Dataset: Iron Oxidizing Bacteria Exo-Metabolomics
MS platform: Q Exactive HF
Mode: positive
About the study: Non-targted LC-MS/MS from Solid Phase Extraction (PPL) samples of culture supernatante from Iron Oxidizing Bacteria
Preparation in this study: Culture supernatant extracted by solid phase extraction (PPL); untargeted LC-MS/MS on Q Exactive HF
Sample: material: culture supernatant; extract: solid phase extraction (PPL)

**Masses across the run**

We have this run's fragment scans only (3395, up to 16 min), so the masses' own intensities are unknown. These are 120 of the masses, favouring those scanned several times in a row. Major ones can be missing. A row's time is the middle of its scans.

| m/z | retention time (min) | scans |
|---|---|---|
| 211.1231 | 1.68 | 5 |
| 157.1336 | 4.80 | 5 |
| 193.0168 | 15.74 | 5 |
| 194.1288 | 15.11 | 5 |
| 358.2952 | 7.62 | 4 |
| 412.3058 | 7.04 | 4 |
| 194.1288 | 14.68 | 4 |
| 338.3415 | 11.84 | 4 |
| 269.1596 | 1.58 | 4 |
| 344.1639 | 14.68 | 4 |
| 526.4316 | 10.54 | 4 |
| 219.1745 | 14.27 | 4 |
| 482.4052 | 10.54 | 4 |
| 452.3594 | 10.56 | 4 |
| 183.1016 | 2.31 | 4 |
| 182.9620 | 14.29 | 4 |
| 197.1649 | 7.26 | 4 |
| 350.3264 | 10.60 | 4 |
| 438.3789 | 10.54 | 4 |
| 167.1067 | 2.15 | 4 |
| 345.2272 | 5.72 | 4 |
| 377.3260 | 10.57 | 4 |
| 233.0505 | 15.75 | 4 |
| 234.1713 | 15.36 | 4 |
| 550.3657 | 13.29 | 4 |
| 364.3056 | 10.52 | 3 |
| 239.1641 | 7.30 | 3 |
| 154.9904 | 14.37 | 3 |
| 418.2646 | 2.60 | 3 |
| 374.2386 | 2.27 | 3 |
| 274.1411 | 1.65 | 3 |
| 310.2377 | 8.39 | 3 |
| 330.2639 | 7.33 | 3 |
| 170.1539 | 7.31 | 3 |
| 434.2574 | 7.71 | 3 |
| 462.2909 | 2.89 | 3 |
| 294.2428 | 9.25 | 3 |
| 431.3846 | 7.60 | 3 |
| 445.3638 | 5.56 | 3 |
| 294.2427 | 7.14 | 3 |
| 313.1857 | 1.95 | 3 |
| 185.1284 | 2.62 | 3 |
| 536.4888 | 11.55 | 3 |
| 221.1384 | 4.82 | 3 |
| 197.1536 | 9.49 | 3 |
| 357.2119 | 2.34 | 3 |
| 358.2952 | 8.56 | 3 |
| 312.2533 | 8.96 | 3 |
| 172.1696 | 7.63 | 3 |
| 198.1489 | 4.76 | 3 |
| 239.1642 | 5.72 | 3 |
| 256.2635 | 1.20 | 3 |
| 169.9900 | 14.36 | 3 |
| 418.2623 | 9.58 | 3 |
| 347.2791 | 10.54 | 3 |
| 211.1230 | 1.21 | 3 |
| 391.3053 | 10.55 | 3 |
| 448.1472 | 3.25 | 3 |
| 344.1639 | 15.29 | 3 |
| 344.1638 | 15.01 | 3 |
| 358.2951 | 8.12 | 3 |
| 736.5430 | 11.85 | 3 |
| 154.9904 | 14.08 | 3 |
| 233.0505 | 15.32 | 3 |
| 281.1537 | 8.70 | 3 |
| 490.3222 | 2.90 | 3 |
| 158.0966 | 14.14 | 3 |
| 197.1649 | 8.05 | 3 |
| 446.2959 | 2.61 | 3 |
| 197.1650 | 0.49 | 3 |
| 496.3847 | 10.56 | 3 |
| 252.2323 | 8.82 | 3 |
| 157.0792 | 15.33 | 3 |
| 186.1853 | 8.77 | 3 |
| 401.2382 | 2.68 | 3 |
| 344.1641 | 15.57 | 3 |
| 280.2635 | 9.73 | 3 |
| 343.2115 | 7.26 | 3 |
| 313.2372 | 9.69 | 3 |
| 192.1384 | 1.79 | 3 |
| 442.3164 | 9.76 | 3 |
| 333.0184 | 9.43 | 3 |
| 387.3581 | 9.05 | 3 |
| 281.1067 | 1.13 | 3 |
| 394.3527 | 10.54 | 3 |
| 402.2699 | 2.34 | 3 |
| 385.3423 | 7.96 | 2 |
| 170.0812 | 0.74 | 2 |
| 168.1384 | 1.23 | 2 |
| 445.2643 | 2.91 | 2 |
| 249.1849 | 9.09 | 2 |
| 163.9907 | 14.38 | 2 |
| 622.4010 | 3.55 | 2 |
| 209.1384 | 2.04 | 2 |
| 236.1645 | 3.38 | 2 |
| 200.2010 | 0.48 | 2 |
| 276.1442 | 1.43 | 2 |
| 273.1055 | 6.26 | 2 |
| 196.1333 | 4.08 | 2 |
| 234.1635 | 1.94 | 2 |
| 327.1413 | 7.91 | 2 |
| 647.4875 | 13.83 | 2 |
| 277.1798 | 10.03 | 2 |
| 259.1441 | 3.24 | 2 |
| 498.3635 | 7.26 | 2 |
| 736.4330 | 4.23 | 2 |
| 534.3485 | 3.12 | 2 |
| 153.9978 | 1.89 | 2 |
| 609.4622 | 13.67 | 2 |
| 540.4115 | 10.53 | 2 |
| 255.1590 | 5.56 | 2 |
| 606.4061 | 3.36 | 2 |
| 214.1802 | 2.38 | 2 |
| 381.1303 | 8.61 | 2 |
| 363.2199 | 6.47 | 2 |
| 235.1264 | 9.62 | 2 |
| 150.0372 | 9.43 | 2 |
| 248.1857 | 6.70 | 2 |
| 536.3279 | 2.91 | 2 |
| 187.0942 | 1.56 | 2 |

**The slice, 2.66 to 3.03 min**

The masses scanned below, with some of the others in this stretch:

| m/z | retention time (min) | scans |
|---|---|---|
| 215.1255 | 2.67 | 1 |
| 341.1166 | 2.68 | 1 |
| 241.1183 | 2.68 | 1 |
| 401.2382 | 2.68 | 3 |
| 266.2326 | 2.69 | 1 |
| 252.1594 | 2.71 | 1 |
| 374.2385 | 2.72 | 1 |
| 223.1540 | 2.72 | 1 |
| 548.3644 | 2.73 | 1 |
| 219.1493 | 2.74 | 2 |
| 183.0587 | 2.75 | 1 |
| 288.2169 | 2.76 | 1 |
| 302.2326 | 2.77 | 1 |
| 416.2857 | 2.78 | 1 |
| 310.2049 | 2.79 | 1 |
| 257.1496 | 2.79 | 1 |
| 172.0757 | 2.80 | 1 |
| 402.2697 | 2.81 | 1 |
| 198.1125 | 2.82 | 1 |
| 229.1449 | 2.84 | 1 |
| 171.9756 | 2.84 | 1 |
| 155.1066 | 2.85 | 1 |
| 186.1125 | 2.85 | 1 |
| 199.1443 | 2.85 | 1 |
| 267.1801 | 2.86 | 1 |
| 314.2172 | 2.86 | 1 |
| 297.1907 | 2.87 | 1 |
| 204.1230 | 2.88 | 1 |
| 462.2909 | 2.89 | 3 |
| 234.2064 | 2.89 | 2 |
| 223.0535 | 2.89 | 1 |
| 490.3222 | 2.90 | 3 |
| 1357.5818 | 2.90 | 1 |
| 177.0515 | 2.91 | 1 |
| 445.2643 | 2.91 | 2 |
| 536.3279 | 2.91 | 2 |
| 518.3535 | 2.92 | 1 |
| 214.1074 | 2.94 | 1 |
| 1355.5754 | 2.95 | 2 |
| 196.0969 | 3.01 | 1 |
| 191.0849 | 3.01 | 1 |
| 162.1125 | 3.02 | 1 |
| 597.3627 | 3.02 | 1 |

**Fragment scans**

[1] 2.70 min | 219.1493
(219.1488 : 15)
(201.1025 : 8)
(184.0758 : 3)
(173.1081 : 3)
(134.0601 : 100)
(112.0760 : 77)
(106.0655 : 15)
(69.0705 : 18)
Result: C13H19N2O+; most likely C13H18N2O as [M+H]+. No structure assigned.
Structure candidates for C13H18N2O [M+H]+, most likely first:
N-methyl-N-phenylpiperidine-1-carboxamide, CN(C(=O)N1CCCCC1)c1ccccc1 (17%)
other (83%)
Peak assignments:
69.0705 = C5H9+
106.0655 = C7H8N+
112.0760 = C6H10NO+
134.0601 = C8H8NO+
219.1488 = precursor

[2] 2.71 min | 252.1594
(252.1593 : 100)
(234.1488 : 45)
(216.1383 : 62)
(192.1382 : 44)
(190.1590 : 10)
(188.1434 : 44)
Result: C14H22NO3+; most likely C14H21NO3 as [M+H]+. No structure assigned.
Peak assignments:
188.1434 = C13H18N+
190.1590 = C13H20N+
192.1382 = C12H18NO+
216.1383 = C14H18NO+
234.1488 = C14H20NO2+
252.1593 = precursor

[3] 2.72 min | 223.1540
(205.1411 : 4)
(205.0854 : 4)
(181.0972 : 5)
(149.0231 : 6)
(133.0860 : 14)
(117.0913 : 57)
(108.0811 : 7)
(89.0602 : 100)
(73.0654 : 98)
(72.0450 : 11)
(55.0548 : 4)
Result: Likely 3,6,9,12-Tetraoxatetradecan-1-ol, CCOCCOCCOCCOCCO (C10H22O5, [M+H]+). Class: Organooxygen compounds.
Structure candidates for C10H22O5 [M+H]+, most likely first:
3,6,9,12-Tetraoxatetradecan-1-ol, CCOCCOCCOCCOCCO (79%)
other (21%)
Peak assignments:
73.0654 = C4H9O+
89.0602 = C4H9O2+
117.0913 = C6H13O2+
133.0860 = C6H13O3+

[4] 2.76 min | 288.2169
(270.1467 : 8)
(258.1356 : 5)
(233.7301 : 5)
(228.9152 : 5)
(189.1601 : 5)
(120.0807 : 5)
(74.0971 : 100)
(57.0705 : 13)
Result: The ion is C15H30NO4+.
Peak assignments:
57.0705 = C4H9+
74.0971 = C4H12N+
120.0807 = C8H10N+

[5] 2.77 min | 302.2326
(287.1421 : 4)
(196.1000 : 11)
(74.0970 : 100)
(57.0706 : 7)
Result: Tentative composition C16H32NO4+.
Peak assignments:
57.0706 = C4H9+
74.0970 = C4H12N+

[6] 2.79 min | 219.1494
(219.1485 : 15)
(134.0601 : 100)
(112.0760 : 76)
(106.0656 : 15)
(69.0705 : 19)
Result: C13H19N2O+; most likely C13H18N2O as [M+H]+. No structure assigned.
Structure candidates for C13H18N2O [M+H]+, most likely first:
N-methyl-N-phenylpiperidine-1-carboxamide, CN(C(=O)N1CCCCC1)c1ccccc1 (17%)
other (83%)
Peak assignments:
69.0705 = C5H9+
106.0656 = C7H8N+
112.0760 = C6H10NO+
134.0601 = C8H8NO+
219.1485 = precursor

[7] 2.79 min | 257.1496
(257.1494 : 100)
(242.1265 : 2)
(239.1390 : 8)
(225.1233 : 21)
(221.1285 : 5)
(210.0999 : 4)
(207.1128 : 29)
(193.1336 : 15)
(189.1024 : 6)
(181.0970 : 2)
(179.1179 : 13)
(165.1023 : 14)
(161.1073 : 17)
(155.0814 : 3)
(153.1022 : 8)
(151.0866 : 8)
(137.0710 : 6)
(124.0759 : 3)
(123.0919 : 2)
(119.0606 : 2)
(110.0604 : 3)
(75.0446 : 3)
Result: C12H21N2O4+; most likely C12H20N2O4 as [M+H]+. No structure assigned.
Peak assignments:
75.0446 = C3H7O2+
110.0604 = C6H8NO+
119.0606 = C7H7N2+
123.0919 = C7H11N2+
124.0759 = C7H10NO+
137.0710 = C7H9N2O+
151.0866 = C8H11N2O+
153.1022 = C8H13N2O+
155.0814 = C7H11N2O2+
161.1073 = C10H13N2+
165.1023 = C9H13N2O+
179.1179 = C10H15N2O+
181.0970 = C9H13N2O2+
189.1024 = C11H13N2O+
193.1336 = C11H17N2O+
207.1128 = C11H15N2O2+
210.0999 = C10H14N2O3+•
221.1285 = C12H17N2O2+
225.1233 = C11H17N2O3+
239.1390 = C12H19N2O3+
257.1494 = precursor

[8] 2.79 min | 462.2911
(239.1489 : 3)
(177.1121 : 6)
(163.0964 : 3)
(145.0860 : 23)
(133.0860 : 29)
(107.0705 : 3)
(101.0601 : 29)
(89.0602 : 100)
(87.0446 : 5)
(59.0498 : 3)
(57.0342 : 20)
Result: C19H44NO11+; most likely C19H40O11 as [M+NH4]+. No structure assigned. Class: Glycerolipids.
Structure candidates for C19H40O11 [M+NH4]+, most likely first:
OCCOCCOCCOCCOCC(O)COCCOCCOCCOCCO (in silico) (6%)
OCCOCCOCCOCCOCCOCC(O)COCCOCCOCCO (in silico) (5%)
other (89%)
Peak assignments:
57.0342 = C3H5O+
87.0446 = C4H7O2+
89.0602 = C4H9O2+
101.0601 = C5H9O2+
133.0860 = C6H13O3+
145.0860 = C7H13O3+
177.1121 = C8H17O4+

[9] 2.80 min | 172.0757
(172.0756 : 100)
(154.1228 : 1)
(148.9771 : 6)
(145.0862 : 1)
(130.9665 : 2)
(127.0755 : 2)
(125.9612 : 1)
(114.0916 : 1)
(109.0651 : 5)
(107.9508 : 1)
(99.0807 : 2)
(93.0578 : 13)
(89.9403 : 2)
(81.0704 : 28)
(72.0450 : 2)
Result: Formula candidates: C11H10NO+, score 0.94. By mass alone: 81.0704 C6H9+, 72.0450 C3H6NO+.

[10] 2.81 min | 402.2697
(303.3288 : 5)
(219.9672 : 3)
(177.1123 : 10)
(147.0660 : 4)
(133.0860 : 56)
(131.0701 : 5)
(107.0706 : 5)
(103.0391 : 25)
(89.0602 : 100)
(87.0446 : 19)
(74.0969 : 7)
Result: C17H40NO9+; most likely C17H36O9 as [M+NH4]+. No structure assigned. Class: Organooxygen compounds.
Structure candidates for C17H36O9 [M+NH4]+, most likely first:
COCCOCCOCCOCCOCCOCCOCCOCCO (23%)
OCCOCCOCCOCCCOCCOCCOCCOCCO (in silico) (6%)
OCCOCCOCCCOCCOCCOCCOCCOCCO (in silico) (3%)
other (68%)
Peak assignments:
87.0446 = C4H7O2+
89.0602 = C4H9O2+
103.0391 = C4H7O3+
107.0706 = C4H11O3+
131.0701 = C6H11O3+
133.0860 = C6H13O3+
177.1123 = C8H17O4+

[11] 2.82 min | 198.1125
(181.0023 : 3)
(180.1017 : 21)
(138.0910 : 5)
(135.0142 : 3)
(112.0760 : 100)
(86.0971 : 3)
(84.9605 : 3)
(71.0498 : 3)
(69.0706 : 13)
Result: C10H16NO3+; most likely C10H15NO3 as [M+H]+. No structure assigned.
Peak assignments:
69.0706 = C5H9+
112.0760 = C6H10NO+
138.0910 = C8H12NO+
180.1017 = C10H14NO2+

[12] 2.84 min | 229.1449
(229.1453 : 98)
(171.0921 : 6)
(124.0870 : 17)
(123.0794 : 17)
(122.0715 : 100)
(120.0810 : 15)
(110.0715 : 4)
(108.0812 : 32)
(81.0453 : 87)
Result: C13H17N4+; most likely C13H16N4 as [M+H]+. No structure assigned.
Structure candidates for C13H16N4 [M+H]+, most likely first:
Cc1ncc(CN(C)c2ccccc2)c(N)n1 (in silico) (8%)
2-methyl-5-[(2-methylanilino)methyl]pyrimidin-4-amine, Cc1ncc(CNc2ccccc2C)c(N)n1 (3%)
other (89%)
Peak assignments:
81.0453 = C4H5N2+
108.0812 = C7H10N+
120.0810 = C8H10N+
122.0715 = C6H8N3+
123.0794 = C6H9N3+•
124.0870 = C6H10N3+
171.0921 = C11H11N2+
229.1453 = precursor

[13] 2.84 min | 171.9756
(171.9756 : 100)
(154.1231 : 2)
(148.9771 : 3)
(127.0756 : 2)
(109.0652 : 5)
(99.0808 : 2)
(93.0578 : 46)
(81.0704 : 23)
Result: C6H7BrN+; most likely C6H6BrN as [M+H]+. No structure assigned.
Structure candidates for C6H6BrN [M+H]+, most likely first:
4-bromoaniline, Nc1ccc(Br)cc1 (13%)
3-bromoaniline, Nc1cccc(Br)c1 (4%)
other (83%)
Peak assignments:
93.0578 = C6H7N+•
171.9756 = precursor

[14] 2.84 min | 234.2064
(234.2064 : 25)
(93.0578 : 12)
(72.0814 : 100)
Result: C12H28NO3+; most likely C12H27NO3 as [M+H]+. No structure assigned.
Structure candidates for C12H27NO3 [M+H]+, most likely first:
2-[2-(2-butoxyethoxy)ethoxy]-N,N-dimethylethanamine, CCCCOCCOCCOCCN(C)C (36%)
2-[2-(2-butoxyethoxy)ethoxy]-N-ethylethanamine, CCCCOCCOCCOCCNCC (8%)
other (56%)
Peak assignments:
72.0814 = C4H10N+
234.2064 = precursor

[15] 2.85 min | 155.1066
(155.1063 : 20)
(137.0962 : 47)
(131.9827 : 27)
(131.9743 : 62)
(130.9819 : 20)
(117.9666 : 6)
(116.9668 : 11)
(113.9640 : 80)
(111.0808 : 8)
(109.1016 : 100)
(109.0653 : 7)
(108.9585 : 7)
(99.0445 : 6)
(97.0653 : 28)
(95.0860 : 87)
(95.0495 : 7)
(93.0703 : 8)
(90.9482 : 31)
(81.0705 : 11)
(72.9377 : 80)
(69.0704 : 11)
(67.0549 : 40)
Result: The ion is C9H15O2+.
Structure candidates, most likely first:
5-pentyl-3H-furan-2-one, CCCCCC1=CCC(=O)O1 as [M+H]+ (9%)
4-oxononanoic acid, CCCCCC(=O)CCC(=O)O as [M+H-H2O]+ (6%)
other (85%)
Peak assignments:
67.0549 = C5H7+
69.0704 = C5H9+
81.0705 = C6H9+
93.0703 = C7H9+
95.0495 = C6H7O+
95.0860 = C7H11+
97.0653 = C6H9O+
99.0445 = C5H7O2+
109.0653 = C7H9O+
109.1016 = C8H13+
111.0808 = C7H11O+
137.0962 = C9H13O+
155.1063 = precursor

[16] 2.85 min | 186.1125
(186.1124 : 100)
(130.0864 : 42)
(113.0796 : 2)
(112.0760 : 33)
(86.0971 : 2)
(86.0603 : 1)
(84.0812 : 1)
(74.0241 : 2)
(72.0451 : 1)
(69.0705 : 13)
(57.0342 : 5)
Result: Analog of 1-Acetylpiperidine-4-carboxylic acid (CC(=O)N1CCC(C(=O)O)CC1); mass difference +14.0157, +CH2. That gives C9H15NO3 ([M+H]+). Suggests one more CH2 (methylated form or homolog). Treat the relationship as a lead only.
Peak assignments:
57.0342 = C3H5O+
69.0705 = C5H9+
84.0812 = C5H10N+
112.0760 = C6H10NO+
130.0864 = C6H12NO2+
186.1124 = precursor

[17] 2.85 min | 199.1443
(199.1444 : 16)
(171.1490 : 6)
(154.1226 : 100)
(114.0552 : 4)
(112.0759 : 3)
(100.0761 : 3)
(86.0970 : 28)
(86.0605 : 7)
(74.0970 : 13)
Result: The ion is C10H19N2O2+.
Peak assignments:
74.0970 = C4H12N+
86.0605 = C4H8NO+
86.0970 = C5H12N+
114.0552 = C5H8NO2+
154.1226 = C9H16NO+
171.1490 = C9H19N2O+
199.1444 = precursor

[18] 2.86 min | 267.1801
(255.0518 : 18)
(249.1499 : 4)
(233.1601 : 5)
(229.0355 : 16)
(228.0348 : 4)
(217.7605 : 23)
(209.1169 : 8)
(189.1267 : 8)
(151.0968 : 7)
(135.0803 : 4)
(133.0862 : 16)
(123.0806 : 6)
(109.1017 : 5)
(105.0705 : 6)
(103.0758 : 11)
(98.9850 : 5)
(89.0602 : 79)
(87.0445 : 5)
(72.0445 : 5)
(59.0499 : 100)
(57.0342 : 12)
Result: C12H27O6+; most likely C12H26O6 as [M+H]+. No structure assigned. Class: Organooxygen compounds.
Structure candidates for C12H26O6 [M+H]+, most likely first:
CC(O)COCCOCCOCCOCC(C)O (8%)
CC(CO)OCCOCCOCCOC(C)CO (5%)
OCCCOCCOCCOCCOCCCO (5%)
CC(CO)OCC(C)OCCOCCOCCO (in silico) (4%)
CC(O)COC(C)COCCOCCOCCO (in silico) (3%)
other (75%)
Peak assignments:
57.0342 = C3H5O+
59.0499 = C3H7O+
87.0445 = C4H7O2+
89.0602 = C4H9O2+
103.0758 = C5H11O2+
105.0705 = C8H9+
109.1017 = C8H13+
123.0806 = C8H11O+
133.0862 = C6H13O3+
135.0803 = C9H11O+
151.0968 = C6H15O4+

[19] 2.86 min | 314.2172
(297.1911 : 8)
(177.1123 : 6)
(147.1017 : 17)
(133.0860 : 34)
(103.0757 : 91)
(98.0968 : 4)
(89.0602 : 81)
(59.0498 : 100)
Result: Likely hexaethylene glycol monomethyl ether, COCCOCCOCCOCCOCCOCCO (C13H28O7, [M+NH4]+). Class: Organooxygen compounds.
Structure candidates for C13H28O7 [M+NH4]+, most likely first:
hexaethylene glycol monomethyl ether, COCCOCCOCCOCCOCCOCCO (78%)
other (22%)
Peak assignments:
59.0498 = C3H7O+
89.0602 = C4H9O2+
103.0757 = C5H11O2+
133.0860 = C6H13O3+
147.1017 = C7H15O3+
297.1911 = C13H29O7+

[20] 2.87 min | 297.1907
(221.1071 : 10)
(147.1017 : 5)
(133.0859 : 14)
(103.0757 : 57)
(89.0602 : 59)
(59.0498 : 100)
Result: Elutes with scan 19, and together they fit one molecule, C13H28O7, as [M+NH4]+ there and [M+H]+ here. Tentatively hexaethylene glycol monomethyl ether, COCCOCCOCCOCCOCCOCCO (C13H28O7, [M+H]+).
Structure candidates for C13H28O7 [M+H]+, most likely first:
hexaethylene glycol monomethyl ether, COCCOCCOCCOCCOCCOCCO (69%)
other (31%)
Peak assignments:
59.0498 = C3H7O+
89.0602 = C4H9O2+
103.0757 = C5H11O2+
133.0859 = C6H13O3+
147.1017 = C7H15O3+

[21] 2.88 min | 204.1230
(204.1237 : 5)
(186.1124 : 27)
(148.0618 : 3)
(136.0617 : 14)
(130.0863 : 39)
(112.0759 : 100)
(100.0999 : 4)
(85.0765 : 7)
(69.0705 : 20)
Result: The ion is C9H18NO4+.
Peak assignments:
69.0705 = C5H9+
112.0759 = C6H10NO+
130.0863 = C6H12NO2+
136.0617 = C4H10NO4+
186.1124 = C9H16NO3+
204.1237 = precursor

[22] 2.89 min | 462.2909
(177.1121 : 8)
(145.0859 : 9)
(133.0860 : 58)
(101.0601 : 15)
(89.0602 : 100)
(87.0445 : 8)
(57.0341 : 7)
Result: C19H44NO11+; most likely C19H40O11 as [M+NH4]+. No structure assigned. Class: Glycerolipids.
Structure candidates for C19H40O11 [M+NH4]+, most likely first:
OCCOCCOCCOCCOCC(O)COCCOCCOCCOCCO (in silico) (6%)
OCCOCCOCCOCCOCCOCC(O)COCCOCCOCCO (in silico) (5%)
other (89%)
Peak assignments:
57.0341 = C3H5O+
87.0445 = C4H7O2+
89.0602 = C4H9O2+
101.0601 = C5H9O2+
133.0860 = C6H13O3+
145.0859 = C7H13O3+
177.1121 = C8H17O4+

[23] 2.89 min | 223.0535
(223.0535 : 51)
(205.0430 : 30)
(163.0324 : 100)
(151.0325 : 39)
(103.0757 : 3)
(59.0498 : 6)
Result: C10H11N2O2S+; most likely C10H10N2O2S as [M+H]+. No structure assigned.
Structure candidates for C10H10N2O2S [M+H]+, most likely first:
3-(1,3-benzothiazol-2-ylamino)propanoic acid, O=C(O)CCNc1nc2ccccc2s1 (43%)
other (57%)
Peak assignments:
59.0498 = C3H7O+
151.0325 = C7H7N2S+
163.0324 = C8H7N2S+
205.0430 = C10H9N2OS+
223.0535 = precursor

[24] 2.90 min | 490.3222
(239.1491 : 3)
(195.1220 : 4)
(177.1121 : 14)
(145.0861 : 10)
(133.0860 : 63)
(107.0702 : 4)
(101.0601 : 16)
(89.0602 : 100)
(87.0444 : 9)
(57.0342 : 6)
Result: Level 3: related to the [M+NH4]+ ion of undecaethylene glycol, OCCOCCOCCOCCOCCOCCOCCOCCOCCOCCOCCO, with -CH2O (-30.0106 Da). Likely C21H44O11, observed as [M+NH4]+. The link is tentative.
Peak assignments:
57.0342 = C3H5O+
87.0444 = C4H7O2+
89.0602 = C4H9O2+
101.0601 = C5H9O2+
133.0860 = C6H13O3+
145.0861 = C7H13O3+
177.1121 = C8H17O4+

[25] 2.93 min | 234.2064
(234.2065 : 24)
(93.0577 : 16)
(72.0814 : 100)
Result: C12H28NO3+; most likely C12H27NO3 as [M+H]+. No structure assigned.
Structure candidates for C12H27NO3 [M+H]+, most likely first:
2-[2-(2-butoxyethoxy)ethoxy]-N,N-dimethylethanamine, CCCCOCCOCCOCCN(C)C (36%)
2-[2-(2-butoxyethoxy)ethoxy]-N-ethylethanamine, CCCCOCCOCCOCCNCC (8%)
other (56%)
Peak assignments:
72.0814 = C4H10N+
234.2065 = precursor

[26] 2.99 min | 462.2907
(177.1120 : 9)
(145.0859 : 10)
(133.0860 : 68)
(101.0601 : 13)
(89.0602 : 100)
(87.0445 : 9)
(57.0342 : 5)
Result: C19H44NO11+; most likely C19H40O11 as [M+NH4]+. No structure assigned.
Structure candidates for C19H40O11 [M+NH4]+, most likely first:
OCCOCCOCCOCCOCC(O)COCCOCCOCCOCCO (in silico) (6%)
OCCOCCOCCOCCOCCOCC(O)COCCOCCOCCO (in silico) (5%)
other (89%)
Peak assignments:
57.0342 = C3H5O+
87.0445 = C4H7O2+
89.0602 = C4H9O2+
101.0601 = C5H9O2+
133.0860 = C6H13O3+
145.0859 = C7H13O3+
177.1120 = C8H17O4+

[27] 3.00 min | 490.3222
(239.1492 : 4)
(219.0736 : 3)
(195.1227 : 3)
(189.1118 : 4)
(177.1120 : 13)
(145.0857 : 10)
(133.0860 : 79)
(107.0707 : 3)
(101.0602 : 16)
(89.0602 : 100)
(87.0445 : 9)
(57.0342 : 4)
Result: C21H48NO11+; most likely C21H44O11 as [M+NH4]+. No structure assigned.
Peak assignments:
57.0342 = C3H5O+
87.0445 = C4H7O2+
89.0602 = C4H9O2+
101.0602 = C5H9O2+
133.0860 = C6H13O3+
145.0857 = C7H13O3+
177.1120 = C8H17O4+
189.1118 = C9H17O4+
239.1492 = C10H23O6+

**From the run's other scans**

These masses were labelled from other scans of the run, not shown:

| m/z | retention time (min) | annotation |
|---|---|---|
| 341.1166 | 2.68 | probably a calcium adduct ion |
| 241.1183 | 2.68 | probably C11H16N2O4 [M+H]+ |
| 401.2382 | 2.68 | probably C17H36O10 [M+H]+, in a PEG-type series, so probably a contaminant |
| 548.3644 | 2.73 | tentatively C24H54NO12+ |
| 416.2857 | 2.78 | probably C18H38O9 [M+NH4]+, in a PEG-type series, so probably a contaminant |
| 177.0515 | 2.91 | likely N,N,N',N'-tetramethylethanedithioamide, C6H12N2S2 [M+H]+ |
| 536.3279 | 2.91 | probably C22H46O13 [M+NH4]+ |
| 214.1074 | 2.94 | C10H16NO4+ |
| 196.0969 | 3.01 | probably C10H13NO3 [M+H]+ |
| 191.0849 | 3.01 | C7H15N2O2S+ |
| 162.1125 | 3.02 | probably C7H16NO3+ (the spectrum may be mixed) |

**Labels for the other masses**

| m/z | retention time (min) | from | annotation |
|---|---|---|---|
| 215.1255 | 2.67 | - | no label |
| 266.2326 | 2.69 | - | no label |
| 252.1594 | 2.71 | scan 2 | probably C14H21NO3 [M+H]+ |
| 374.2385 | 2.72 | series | probably a PEG-type polymer or detergent, in a series 44.026 Da apart in neutral mass |
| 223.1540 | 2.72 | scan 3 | likely 3,6,9,12-Tetraoxatetradecan-1-ol, C10H22O5 [M+H]+, usually a lab contaminant |
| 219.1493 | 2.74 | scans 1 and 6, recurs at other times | probably C13H18N2O [M+H]+ (perhaps background, or a peak's tail) |
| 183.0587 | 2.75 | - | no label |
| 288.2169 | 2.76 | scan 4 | C15H30NO4+ |
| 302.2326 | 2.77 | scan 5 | tentatively C16H32NO4+ |
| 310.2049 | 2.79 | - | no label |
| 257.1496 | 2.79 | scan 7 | probably C12H20N2O4 [M+H]+ |
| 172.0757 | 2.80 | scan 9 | no label |
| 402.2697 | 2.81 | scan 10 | probably C17H36O9 [M+NH4]+, in a PEG-type series, so probably a contaminant |
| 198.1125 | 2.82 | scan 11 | probably C10H15NO3 [M+H]+ |
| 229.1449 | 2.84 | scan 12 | probably C13H16N4 [M+H]+ |
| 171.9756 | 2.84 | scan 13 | probably C6H6BrN [M+H]+ |
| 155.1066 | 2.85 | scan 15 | C9H15O2+ |
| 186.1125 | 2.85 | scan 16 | probably C9H15NO3 [M+H]+ |
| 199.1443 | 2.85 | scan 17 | C10H19N2O2+ |
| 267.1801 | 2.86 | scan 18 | probably C12H26O6 [M+H]+ |
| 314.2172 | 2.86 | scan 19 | likely hexaethylene glycol monomethyl ether, C13H28O7 [M+NH4]+, usually a lab contaminant |
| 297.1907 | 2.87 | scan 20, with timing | probably [M+H]+ of the molecule that gives 314.2172 (likely hexaethylene glycol monomethyl ether), usually a lab contaminant |
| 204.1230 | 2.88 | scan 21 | C9H18NO4+ |
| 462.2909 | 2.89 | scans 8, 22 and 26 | probably C19H40O11 [M+NH4]+, in a PEG-type series, so probably a contaminant |
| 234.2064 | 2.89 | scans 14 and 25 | probably C12H27NO3 [M+H]+ |
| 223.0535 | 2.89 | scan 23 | probably C10H10N2O2S [M+H]+ |
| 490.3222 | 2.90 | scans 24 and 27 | probably C21H44O11 [M+NH4]+, in a PEG-type series, so probably a contaminant |
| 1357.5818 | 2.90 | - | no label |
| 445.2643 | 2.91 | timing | probably [M+H]+ of the molecule that gives 462.2909 (C19H40O11), in a PEG-type series, so probably a contaminant |
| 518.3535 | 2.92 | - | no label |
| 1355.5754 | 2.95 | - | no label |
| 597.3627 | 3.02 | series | probably a PEG-type polymer or detergent, in a series 44.026 Da apart in neutral mass |

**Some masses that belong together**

- At 2.86 min, 2 masses probably come from one molecule, likely hexaethylene glycol monomethyl ether (C13H28O7), usually a lab contaminant: 314.2172 [M+NH4]+ and 297.1907 [M+H]+.
- At 2.89 min, 2 masses probably come from one molecule, C19H40O11, in a PEG-type series, so probably a contaminant: 462.2909 [M+NH4]+ and 445.2643 [M+H]+.